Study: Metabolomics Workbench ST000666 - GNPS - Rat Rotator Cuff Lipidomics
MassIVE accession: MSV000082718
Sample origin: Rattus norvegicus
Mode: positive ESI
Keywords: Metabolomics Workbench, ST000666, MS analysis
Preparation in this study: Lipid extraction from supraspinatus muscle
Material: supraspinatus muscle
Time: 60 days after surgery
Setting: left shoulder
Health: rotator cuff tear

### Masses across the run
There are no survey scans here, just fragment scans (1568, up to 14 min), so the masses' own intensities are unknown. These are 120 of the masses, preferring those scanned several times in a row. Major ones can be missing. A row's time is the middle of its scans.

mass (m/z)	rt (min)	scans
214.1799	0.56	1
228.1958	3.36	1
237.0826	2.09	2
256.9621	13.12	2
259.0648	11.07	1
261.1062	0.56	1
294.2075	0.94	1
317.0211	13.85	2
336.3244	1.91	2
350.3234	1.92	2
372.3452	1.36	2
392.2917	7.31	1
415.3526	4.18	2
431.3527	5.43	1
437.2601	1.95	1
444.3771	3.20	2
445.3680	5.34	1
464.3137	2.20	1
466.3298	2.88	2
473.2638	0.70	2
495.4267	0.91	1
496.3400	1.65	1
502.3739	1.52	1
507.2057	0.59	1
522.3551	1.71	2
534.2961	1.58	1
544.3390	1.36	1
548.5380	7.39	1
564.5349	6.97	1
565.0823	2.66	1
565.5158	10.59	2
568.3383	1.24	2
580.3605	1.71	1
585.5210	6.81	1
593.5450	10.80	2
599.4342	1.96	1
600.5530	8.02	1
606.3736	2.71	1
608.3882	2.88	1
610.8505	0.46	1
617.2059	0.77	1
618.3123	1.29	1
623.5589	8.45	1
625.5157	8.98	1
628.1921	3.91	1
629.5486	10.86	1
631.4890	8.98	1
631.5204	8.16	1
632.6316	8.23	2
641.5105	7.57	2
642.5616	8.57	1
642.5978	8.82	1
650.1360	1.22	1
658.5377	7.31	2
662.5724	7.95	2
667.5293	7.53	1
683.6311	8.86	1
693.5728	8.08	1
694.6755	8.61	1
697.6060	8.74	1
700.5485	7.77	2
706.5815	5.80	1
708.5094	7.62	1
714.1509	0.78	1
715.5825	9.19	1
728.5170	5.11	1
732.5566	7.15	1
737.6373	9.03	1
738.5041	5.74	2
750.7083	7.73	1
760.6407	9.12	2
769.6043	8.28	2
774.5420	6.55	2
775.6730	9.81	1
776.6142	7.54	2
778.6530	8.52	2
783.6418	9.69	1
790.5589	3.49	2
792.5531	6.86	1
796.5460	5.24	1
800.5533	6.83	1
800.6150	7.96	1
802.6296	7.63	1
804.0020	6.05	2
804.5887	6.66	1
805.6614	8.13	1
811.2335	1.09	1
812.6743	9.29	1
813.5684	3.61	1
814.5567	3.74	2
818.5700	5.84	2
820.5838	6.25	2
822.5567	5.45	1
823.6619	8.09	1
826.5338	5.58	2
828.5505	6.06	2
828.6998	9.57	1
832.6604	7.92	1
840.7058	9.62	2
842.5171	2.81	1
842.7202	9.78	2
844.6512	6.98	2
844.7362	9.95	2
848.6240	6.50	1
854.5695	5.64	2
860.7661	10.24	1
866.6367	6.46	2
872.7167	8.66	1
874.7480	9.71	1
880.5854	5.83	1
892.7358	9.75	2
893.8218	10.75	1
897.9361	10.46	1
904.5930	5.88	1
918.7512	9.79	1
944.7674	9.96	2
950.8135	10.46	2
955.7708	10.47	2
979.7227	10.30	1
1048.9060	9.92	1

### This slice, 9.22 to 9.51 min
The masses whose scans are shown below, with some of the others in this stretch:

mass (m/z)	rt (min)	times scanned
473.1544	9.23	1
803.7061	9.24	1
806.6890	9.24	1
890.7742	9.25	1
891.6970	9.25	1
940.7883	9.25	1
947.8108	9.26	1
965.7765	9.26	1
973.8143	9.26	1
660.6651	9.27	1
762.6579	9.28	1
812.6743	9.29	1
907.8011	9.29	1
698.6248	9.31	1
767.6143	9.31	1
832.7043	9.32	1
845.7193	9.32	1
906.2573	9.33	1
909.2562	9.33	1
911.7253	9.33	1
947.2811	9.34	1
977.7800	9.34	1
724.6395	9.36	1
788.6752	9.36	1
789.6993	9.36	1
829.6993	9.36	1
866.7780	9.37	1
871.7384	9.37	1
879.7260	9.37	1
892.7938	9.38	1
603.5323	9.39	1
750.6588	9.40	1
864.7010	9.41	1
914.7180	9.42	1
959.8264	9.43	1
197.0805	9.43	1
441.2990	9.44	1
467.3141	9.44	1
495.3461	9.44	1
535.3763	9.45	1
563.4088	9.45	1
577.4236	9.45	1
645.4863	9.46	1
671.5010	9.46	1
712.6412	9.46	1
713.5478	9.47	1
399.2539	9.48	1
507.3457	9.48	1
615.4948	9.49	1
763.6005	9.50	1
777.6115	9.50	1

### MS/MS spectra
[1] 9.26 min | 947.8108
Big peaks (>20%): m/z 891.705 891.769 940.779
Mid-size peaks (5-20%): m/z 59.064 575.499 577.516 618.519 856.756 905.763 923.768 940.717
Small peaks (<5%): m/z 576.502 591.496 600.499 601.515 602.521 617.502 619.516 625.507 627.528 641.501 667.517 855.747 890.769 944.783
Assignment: Best ion formula, uncertain: C58H108NO8+. The selected precursor is its M+1 isotope peak.

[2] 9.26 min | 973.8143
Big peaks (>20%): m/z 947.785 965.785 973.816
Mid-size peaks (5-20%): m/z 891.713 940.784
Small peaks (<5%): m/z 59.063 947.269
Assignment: Best ion formula, uncertain: C59H109N2O8+. This ion alone may not settle the call.

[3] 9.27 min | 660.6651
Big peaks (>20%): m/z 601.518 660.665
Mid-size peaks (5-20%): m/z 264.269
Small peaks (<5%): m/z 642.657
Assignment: Best ion formula, uncertain: C44H86NO2+. Some main peaks are unassigned, so the spectrum may be mixed.

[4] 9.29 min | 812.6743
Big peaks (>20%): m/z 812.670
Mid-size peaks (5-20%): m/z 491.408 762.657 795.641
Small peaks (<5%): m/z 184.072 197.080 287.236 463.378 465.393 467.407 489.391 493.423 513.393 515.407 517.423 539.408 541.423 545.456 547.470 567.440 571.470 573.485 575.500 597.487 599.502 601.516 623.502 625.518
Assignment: The ion is best explained as C51H90NO6+.
Peak assignments:
- 287.236 C20H31O+
- 463.378 C29H51O4+
- 465.393 C29H53O4+
- 491.408 C31H55O4+
- 493.423 C31H57O4+
- 513.393 C33H53O4+
- 515.407 C33H55O4+
- 539.408 C35H55O4+
- 545.456 C35H61O4+
- 547.470 C35H63O4+
- 567.440 C37H59O4+
- 571.470 C37H63O4+
- 597.487 C39H65O4+
- 599.502 C39H67O4+
- 623.502 C41H67O4+ loss of C10H23NO2
- 625.518 C41H69O4+ loss of C10H21NO2
- 812.670 precursor

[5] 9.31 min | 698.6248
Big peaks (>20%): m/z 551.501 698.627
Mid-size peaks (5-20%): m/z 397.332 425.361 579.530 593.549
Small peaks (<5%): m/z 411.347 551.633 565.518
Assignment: Lipid: TG 39:0 (C42H80O6, [M+NH4]+).
Peak assignments:
- 397.332 C24H45O4+
- 425.361 C26H49O4+
- 551.501 C35H67O4+ loss of C7H17NO2
- 593.549 C38H73O4+ loss of C4H11NO2
- 698.627 precursor

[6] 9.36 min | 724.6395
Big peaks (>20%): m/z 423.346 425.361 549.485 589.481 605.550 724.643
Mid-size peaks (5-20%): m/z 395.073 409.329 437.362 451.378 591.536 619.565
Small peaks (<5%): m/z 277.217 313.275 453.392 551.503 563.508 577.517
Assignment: Lipid: TG 41:1 (C44H82O6, [M+NH4]+). Sum composition; the individual chains are not resolved.
Peak assignments:
- 313.275 C19H37O3+
- 423.346 C26H47O4+
- 425.361 C26H49O4+
- 437.362 C27H49O4+
- 451.378 C28H51O4+
- 551.503 C35H67O4+ loss of C9H19NO2
- 577.517 C37H69O4+ loss of C7H17NO2
- 591.536 C38H71O4+ loss of C6H15NO2
- 605.550 C39H73O4+ loss of C5H13NO2
- 619.565 C40H75O4+ loss of C4H11NO2
- 724.643 precursor

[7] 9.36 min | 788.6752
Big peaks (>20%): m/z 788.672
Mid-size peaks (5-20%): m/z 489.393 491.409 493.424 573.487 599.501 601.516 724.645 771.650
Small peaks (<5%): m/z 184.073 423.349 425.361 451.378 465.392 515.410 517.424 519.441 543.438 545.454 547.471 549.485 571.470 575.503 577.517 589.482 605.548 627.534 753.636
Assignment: The ion is best explained as C49H90NO6+.
Peak assignments:
- 423.349 C26H47O4+
- 451.378 C28H51O4+
- 465.392 C29H53O4+
- 489.393 C31H53O4+
- 491.409 C31H55O4+
- 493.424 C31H57O4+
- 515.410 C33H55O4+
- 517.424 C33H57O4+
- 519.441 C33H59O4+
- 543.438 C35H59O4+
- 545.454 C35H61O4+
- 547.471 C35H63O4+
- 571.470 C37H63O4+
- 573.487 C37H65O4+
- 575.503 C37H67O4+
- 577.517 C37H69O4+
- 589.482 C37H65O5+ loss of C12H25NO
- 599.501 C39H67O4+ loss of C10H23NO2
- 605.548 C39H73O4+ loss of C10H17NO2
- 627.534 C41H71O4+ loss of C8H19NO2
- 724.645 C44H86NO6+ loss of C5H4
- 771.650 C49H87O6+ loss of NH3
- 788.672 precursor

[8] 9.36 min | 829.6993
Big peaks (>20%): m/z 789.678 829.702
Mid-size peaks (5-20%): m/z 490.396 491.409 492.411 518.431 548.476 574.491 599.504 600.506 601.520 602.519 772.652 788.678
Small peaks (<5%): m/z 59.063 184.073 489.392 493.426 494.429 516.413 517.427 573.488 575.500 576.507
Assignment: Composition C51H93N2O6+; not identified further. This ion alone may not settle the call.

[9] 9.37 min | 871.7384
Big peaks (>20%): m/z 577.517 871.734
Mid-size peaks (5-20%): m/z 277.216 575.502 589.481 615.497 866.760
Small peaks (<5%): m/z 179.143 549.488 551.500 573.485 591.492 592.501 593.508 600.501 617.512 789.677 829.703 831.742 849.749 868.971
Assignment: Best ion formula, uncertain: C55H99O7+.
Peak assignments:
- 179.143 C12H19O+
- 277.216 C18H29O2+
- 549.488 C35H65O4+
- 575.502 C37H67O4+
- 577.517 C37H69O4+
- 589.481 C37H65O5+
- 615.497 C39H67O5+
- 617.512 C39H69O5+
- 789.677 C53H89O4+
- 871.734 precursor

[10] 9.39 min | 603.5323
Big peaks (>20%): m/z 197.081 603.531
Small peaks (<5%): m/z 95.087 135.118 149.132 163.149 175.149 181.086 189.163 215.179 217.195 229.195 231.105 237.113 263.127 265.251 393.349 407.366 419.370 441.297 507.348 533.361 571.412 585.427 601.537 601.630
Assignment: Formula candidates: C39H71O4+, score 0.64. The first would be C39H70O4 as [M+H]+. If C39H71O4+: assigned ions: 237.113 C13H17O4+, 229.195 C17H25+, 215.179 C16H23+, 197.081 C10H13O4+, 189.163 C14H21+, 181.086 C10H13O3+, 175.149 C13H19+, 163.149 C12H19+, 149.132 C11H17+, 135.118 C10H15+.

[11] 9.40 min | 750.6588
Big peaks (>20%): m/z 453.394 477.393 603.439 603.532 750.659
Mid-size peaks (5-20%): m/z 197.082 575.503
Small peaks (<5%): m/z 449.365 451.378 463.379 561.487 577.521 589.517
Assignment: triacylglycerol; TG 43:2; C46H84O6; [M+NH4]+.
Peak assignments:
- 197.082 C10H13O4+
- 451.378 C28H51O4+
- 453.394 C28H53O4+
- 463.379 C29H51O4+
- 477.393 C30H53O4+
- 561.487 C36H65O4+ loss of C10H23NO2
- 575.503 C37H67O4+ loss of C9H21NO2
- 589.517 C38H69O4+ loss of C8H19NO2
- 603.532 C39H71O4+ loss of C7H17NO2
- 750.659 precursor

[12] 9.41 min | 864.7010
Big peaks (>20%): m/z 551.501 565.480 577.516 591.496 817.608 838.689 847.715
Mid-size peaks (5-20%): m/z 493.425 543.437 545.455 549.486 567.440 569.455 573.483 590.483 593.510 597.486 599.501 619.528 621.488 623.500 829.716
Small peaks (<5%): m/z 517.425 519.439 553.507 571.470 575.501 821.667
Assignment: Composition C55H94NO6+; not identified further. Estimated probability 0.99. Likely class: Glycerolipids.
Peak assignments:
- 493.425 C31H57O4+
- 519.439 C33H59O4+
- 545.455 C35H61O4+
- 549.486 C35H65O4+
- 551.501 C35H67O4+
- 567.440 C37H59O4+
- 569.455 C37H61O4+
- 591.496 C37H67O5+
- 597.486 C39H65O4+
- 599.501 C39H67O4+
- 619.528 C39H71O5+
- 621.488 C41H65O4+
- 838.689 C53H92NO6+ loss of C2H2

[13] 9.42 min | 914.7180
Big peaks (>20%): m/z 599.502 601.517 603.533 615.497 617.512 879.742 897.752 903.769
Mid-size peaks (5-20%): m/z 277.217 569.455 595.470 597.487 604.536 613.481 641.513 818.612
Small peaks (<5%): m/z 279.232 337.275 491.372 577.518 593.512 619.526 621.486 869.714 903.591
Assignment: Best ion formula, uncertain: C59H96NO6+. Estimated probability 0.89.
Peak assignments:
- 277.217 C18H29O2+
- 491.372 C30H51O5+
- 569.455 C37H61O4+
- 577.518 C37H69O4+
- 593.512 C37H69O5+
- 595.470 C39H63O4+
- 597.487 C39H65O4+
- 599.502 C39H67O4+
- 601.517 C39H69O4+
- 603.533 C39H71O4+
- 613.481 C39H65O5+
- 615.497 C39H67O5+
- 617.512 C39H69O5+
- 619.526 C46H67+
- 641.513 C41H69O5+

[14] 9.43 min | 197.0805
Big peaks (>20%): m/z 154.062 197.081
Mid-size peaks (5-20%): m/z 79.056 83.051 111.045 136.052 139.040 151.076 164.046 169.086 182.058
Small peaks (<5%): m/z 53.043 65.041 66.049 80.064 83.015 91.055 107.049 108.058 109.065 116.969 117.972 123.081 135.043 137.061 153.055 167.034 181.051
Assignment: Composition C10H13O4+; not identified further. Estimated probability 1.00.
Peak assignments:
- 91.055 C7H7+ loss of C3H6O4
- 107.049 C7H7O+ loss of C3H6O3
- 111.045 C6H7O2+ loss of C4H6O2
- 123.081 C8H11O+ loss of C2H2O3
- 135.043 C8H7O2+ loss of C2H6O2
- 136.052 C8H8O2+•
- 139.040 C7H7O3+ loss of C3H6O
- 151.076 C9H11O2+ loss of CH2O2
- 154.062 C8H10O3+•
- 164.046 C9H8O3+•
- 167.034 C8H7O4+ loss of C2H6
- 169.086 C9H13O3+ loss of CO
- 182.058 C9H10O4+•
- 197.081 precursor

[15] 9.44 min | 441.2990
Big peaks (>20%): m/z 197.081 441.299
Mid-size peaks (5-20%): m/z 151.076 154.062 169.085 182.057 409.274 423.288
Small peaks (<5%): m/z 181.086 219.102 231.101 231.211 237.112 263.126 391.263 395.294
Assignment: Best ion formula, uncertain: C28H41O4+. Estimated probability 0.53.
Peak assignments:
- 151.076 C9H11O2+
- 181.086 C10H13O3+
- 197.081 C10H13O4+
- 237.112 C13H17O4+
- 395.294 C27H39O2+ loss of CH2O2
- 409.274 C27H37O3+ loss of CH4O
- 423.288 C28H39O3+ loss of H2O
- 441.299 precursor

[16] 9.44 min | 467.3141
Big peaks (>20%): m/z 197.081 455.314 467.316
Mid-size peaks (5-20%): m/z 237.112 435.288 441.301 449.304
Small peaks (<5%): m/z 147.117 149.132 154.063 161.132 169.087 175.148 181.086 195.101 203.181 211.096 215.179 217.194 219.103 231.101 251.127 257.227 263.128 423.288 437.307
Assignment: The ion is best explained as C30H43O4+.
Peak assignments:
- 147.117 C11H15+
- 161.132 C12H17+
- 181.086 C10H13O3+
- 197.081 C10H13O4+
- 211.096 C11H15O4+
- 215.179 C16H23+
- 217.194 C16H25+
- 231.101 C14H15O3+
- 237.112 C13H17O4+
- 263.128 C15H19O4+
- 435.288 C29H39O3+ loss of CH4O
- 441.301 C28H41O4+ loss of C2H2
- 449.304 C30H41O3+ loss of H2O
- 467.316 precursor

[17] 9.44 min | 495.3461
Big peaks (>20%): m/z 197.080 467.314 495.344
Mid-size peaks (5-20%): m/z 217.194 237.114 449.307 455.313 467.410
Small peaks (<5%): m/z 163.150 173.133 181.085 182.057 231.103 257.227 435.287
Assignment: Best ion formula, uncertain: C32H47O4+. Estimated probability 0.82.
Peak assignments:
- 197.080 C10H13O4+
- 237.114 C13H17O4+
- 449.307 C30H41O3+ loss of C2H6O
- 467.314 C30H43O4+ loss of C2H4
- 495.344 precursor

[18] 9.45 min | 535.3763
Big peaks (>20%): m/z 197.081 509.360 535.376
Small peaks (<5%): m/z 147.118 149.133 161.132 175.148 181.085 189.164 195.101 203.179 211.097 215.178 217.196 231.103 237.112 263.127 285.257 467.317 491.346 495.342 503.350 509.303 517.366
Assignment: Formula candidates: C27H55N2O6S+, score 0.65. The first would be C27H54N2O6S as [M+H]+. If C27H55N2O6S+: assigned ions: 517.366 C27H53N2O5S+, 509.360 C25H53N2O6S+, 503.350 C26H51N2O5S+, 237.112 C13H17O4+, 197.081 C10H13O4+, 149.133 C11H17+.

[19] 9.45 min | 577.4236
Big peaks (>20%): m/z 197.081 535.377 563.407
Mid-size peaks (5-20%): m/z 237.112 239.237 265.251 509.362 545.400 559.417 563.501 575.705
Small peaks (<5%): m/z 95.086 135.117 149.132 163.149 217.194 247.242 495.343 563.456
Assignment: Formula candidates: C38H57O4+, score 0.76. If C38H57O4+: assigned ions: 559.417 C38H55O3+, 545.400 C37H53O3+, 535.377 C35H51O4+, 509.362 C33H49O4+, 265.251 C18H33O+, 239.237 C16H31O+, 237.112 C13H17O4+, 197.081 C10H13O4+, 149.132 C11H17+, 95.086 C7H11+. Neutral losses: C3H6 to 535.377.

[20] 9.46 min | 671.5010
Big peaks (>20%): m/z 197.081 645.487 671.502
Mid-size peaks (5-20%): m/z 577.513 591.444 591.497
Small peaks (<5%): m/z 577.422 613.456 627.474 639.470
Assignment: Formula candidates: C40H67N2O6+, score 0.31.

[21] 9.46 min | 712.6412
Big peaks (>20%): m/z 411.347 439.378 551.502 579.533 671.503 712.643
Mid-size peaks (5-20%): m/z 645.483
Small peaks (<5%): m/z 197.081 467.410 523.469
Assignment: [M+NH4]+ of TG 40:0, C43H82O6 (rule-based lipid annotation).
Peak assignments:
- 197.081 C10H13O4+
- 411.347 C25H47O4+
- 439.378 C27H51O4+
- 467.410 C29H55O4+
- 551.502 C35H67O4+ loss of C8H19NO2
- 579.533 C37H71O4+ loss of C6H15NO2
- 712.643 precursor

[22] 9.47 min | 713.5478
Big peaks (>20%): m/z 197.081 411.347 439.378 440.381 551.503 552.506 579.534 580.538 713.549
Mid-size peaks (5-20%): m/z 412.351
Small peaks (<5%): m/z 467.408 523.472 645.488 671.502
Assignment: Best ion formula, uncertain: C48H73O4+. This scan alone may not settle the call.

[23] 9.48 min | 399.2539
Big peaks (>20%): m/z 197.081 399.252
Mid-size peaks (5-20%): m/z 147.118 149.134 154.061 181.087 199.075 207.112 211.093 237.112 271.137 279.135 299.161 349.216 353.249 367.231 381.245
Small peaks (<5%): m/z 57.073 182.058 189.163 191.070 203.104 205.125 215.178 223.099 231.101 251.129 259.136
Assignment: Best ion formula, uncertain: C25H35O4+. This scan alone may not settle the call. Estimated probability 0.75.
Peak assignments:
- 181.087 C10H13O3+
- 189.163 C14H21+
- 191.070 C11H11O3+
- 197.081 C10H13O4+
- 199.075 C13H11O2+
- 231.101 C14H15O3+ loss of C11H20O
- 237.112 C13H17O4+ loss of C12H18
- 251.129 C14H19O4+ loss of C11H16
- 349.216 C24H29O2+
- 353.249 C24H33O2+ loss of CH2O2
- 399.252 precursor

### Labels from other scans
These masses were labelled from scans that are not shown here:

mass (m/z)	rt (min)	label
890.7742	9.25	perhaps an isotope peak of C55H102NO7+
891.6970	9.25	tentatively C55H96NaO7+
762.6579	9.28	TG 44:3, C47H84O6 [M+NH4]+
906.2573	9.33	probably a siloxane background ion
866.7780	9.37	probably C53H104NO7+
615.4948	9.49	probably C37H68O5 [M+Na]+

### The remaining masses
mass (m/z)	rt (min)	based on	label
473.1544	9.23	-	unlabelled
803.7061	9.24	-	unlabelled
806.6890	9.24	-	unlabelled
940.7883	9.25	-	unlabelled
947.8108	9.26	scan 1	perhaps an isotope peak of C58H108NO8+
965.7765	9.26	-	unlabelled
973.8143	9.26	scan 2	tentatively C59H109N2O8+
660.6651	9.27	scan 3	tentatively C44H86NO2+ (the spectrum may be mixed)
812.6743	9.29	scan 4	C51H90NO6+
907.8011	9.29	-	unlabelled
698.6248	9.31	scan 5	TG 39:0, C42H80O6 [M+NH4]+
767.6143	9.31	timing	probably [M+Na]+ of the molecule that gives 762.6579 (TG 44:3)
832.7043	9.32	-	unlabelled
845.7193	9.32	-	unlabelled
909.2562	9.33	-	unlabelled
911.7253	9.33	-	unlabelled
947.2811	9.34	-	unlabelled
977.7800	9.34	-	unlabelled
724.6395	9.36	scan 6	TG 41:1, C44H82O6 [M+NH4]+
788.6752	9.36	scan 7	C49H90NO6+
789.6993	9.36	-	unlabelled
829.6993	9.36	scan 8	probably C51H93N2O6+
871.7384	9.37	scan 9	tentatively C55H99O7+
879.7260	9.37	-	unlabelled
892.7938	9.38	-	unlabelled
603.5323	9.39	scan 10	unlabelled
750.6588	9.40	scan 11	TG 43:2, C46H84O6 [M+NH4]+
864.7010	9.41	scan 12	C55H94NO6+
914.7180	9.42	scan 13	tentatively C59H96NO6+
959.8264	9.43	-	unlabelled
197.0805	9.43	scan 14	C10H13O4+
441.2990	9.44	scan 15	tentatively C28H41O4+
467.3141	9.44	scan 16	C30H43O4+
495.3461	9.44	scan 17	tentatively C32H47O4+
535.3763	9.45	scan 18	unlabelled
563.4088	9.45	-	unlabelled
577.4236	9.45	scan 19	unlabelled
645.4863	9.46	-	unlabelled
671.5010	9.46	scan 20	unlabelled
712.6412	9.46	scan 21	TG 40:0, C43H82O6 [M+NH4]+
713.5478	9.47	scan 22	tentatively C48H73O4+
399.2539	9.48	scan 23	tentatively C25H35O4+
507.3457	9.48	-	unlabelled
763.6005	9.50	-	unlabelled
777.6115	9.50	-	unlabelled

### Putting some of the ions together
- At 9.28 min, 2 masses probably come from one molecule, TG 44:3 (C47H84O6): 762.6579 [M+NH4]+ and 767.6143 [M+Na]+.